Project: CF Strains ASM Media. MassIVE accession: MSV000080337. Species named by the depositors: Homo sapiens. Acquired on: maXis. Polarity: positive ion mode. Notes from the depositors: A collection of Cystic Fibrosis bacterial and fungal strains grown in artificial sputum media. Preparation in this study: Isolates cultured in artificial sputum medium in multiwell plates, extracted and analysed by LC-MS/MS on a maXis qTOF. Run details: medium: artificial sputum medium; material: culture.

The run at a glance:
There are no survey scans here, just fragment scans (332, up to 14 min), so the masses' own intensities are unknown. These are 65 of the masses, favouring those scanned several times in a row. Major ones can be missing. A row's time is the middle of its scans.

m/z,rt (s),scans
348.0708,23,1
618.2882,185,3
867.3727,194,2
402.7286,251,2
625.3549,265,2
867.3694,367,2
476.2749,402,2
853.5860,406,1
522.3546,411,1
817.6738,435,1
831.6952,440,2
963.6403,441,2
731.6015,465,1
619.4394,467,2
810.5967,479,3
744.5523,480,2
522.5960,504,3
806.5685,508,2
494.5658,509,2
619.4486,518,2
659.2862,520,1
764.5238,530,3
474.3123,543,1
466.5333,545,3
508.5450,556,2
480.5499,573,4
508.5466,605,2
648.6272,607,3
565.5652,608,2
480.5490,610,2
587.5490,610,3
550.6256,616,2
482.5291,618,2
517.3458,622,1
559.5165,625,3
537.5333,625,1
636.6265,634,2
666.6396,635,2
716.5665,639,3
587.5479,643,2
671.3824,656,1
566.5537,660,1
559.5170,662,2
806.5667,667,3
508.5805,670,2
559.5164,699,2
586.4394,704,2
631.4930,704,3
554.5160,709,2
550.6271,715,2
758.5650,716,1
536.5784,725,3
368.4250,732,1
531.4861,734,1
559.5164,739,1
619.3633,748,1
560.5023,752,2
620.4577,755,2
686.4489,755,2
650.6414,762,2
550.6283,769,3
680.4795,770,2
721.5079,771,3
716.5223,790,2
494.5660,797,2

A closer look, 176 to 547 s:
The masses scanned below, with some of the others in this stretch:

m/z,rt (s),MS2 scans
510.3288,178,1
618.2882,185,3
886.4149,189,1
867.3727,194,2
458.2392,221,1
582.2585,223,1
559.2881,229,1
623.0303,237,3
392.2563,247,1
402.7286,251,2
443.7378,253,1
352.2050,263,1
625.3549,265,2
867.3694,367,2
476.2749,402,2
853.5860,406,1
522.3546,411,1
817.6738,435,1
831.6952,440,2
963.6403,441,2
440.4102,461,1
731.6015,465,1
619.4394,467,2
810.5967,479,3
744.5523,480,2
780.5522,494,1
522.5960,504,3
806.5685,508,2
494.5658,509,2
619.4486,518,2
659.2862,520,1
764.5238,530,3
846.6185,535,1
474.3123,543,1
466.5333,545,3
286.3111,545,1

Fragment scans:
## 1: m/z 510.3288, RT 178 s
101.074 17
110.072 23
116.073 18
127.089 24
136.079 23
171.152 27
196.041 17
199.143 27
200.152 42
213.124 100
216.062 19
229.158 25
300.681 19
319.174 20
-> Tentative composition C25H44N5O6+.
Fragment ions:
m/z 216.062 C7H10N3O5+
m/z 213.124 C10H17N2O3+
m/z 110.072 C5H8N3+

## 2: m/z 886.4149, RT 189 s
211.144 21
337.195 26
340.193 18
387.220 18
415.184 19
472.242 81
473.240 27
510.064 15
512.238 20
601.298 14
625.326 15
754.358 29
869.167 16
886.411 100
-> Unassigned.

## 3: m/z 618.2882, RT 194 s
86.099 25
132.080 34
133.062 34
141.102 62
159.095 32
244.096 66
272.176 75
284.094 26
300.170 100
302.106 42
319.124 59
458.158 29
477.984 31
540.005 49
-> Tentative composition C28H40N7O9+.
Chance of each structure for C28H39N7O9 [M+H]+:
CC(C)C(NC(=O)C(CCC(=O)O)NC(=O)C(N)CCC(N)=O)C(=O)NC(Cc1c[nH]c2ccccc12)C(=O)NCC(=O)O (15%)
not listed (85%)
Fragment ions:
m/z 300.170 C17H22N3O2+
m/z 272.176 C16H22N3O+
m/z 141.102 C7H13N2O+
m/z 133.062 C4H9N2O3+
m/z 132.080 C9H10N+

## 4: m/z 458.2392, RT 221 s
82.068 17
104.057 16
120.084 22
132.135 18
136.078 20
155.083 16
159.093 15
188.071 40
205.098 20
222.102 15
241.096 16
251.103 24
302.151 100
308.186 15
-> Not annotated.

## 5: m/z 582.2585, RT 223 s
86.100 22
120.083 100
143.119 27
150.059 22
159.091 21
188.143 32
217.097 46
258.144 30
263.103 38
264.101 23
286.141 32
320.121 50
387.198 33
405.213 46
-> Fragments with one fitting formula: 143.119 C7H15N2O+.

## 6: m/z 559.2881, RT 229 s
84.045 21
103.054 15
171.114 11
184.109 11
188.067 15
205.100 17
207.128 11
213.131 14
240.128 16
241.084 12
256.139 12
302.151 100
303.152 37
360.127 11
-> Fragments with one fitting formula: 103.054 C8H7+, 84.045 C4H6NO+. Possible markers: 84.045 (glutamate or glutamine fragment).

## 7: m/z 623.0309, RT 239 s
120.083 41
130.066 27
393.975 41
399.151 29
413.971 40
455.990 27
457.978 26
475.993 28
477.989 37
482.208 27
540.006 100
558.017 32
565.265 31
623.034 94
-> Fragments with one fitting formula: 130.066 C9H8N+. Possible markers: 130.066 (indole methylene).

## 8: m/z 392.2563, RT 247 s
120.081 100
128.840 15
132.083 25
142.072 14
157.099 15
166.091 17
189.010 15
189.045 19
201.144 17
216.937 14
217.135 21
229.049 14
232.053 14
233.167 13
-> Fragments with one fitting formula: 120.081 C8H10N+. Possible markers: 120.081 (phenylalanine immonium).

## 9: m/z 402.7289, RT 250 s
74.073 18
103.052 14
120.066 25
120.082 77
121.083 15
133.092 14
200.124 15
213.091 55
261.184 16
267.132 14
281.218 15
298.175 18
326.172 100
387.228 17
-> Fragments with one fitting formula: 120.066 C4H10NO3+, 74.073 C2H8N3+.

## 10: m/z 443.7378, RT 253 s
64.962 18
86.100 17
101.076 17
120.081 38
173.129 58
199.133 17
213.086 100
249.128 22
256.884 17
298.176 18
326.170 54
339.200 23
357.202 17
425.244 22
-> Fragments with one fitting formula: 120.081 C8H10N+. Possible markers: 120.081 (phenylalanine immonium).

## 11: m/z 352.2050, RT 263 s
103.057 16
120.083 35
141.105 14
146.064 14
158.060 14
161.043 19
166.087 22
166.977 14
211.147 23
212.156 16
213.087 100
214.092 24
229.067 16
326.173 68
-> Not annotated.

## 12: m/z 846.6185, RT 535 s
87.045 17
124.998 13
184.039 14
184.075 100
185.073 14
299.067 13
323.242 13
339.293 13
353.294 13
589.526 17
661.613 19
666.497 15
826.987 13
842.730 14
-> A weak lead: PS 40:1, C46H88NO10P, [M+H]+. This scan alone may not settle the call.
Fragment ions:
m/z 661.613 C43H81O4+
m/z 323.242 C16H35O6+
m/z 299.067 C13H16O6P+
m/z 184.039 C11H6NO2+
m/z 87.045 C4H7O2+

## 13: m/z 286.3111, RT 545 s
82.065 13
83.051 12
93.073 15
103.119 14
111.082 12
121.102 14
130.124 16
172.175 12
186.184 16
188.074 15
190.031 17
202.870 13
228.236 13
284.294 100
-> Tentative formulas, best first: C18H40NO+, score 0.41. Fragments with one fitting formula: 130.124 C7H16NO+, 82.065 C5H8N+.

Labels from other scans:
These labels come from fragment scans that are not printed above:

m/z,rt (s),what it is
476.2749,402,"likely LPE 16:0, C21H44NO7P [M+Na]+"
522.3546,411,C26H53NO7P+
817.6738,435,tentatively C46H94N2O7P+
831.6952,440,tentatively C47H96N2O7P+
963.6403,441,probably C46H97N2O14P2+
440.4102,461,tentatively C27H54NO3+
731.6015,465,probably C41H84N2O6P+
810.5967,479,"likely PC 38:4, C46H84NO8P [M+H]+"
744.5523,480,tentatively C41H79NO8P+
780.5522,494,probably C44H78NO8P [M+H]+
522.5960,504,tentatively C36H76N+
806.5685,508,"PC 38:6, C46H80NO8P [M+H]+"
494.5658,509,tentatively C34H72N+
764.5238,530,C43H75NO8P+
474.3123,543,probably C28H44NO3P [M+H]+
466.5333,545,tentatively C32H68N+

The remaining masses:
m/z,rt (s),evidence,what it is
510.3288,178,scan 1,tentatively C25H44N5O6+
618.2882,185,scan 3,tentatively C28H40N7O9+
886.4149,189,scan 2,not assigned
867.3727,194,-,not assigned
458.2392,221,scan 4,not assigned
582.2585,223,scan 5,not assigned
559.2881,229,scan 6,not assigned
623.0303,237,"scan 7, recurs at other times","not assigned (perhaps background, or a peak's tail)"
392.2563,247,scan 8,not assigned
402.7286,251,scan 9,not assigned
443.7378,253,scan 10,not assigned
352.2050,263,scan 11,not assigned
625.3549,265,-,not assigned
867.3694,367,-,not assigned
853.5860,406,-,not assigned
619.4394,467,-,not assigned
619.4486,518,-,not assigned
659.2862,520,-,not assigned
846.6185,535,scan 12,"tentatively PS 40:1, C46H88NO10P [M+H]+"
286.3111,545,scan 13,not assigned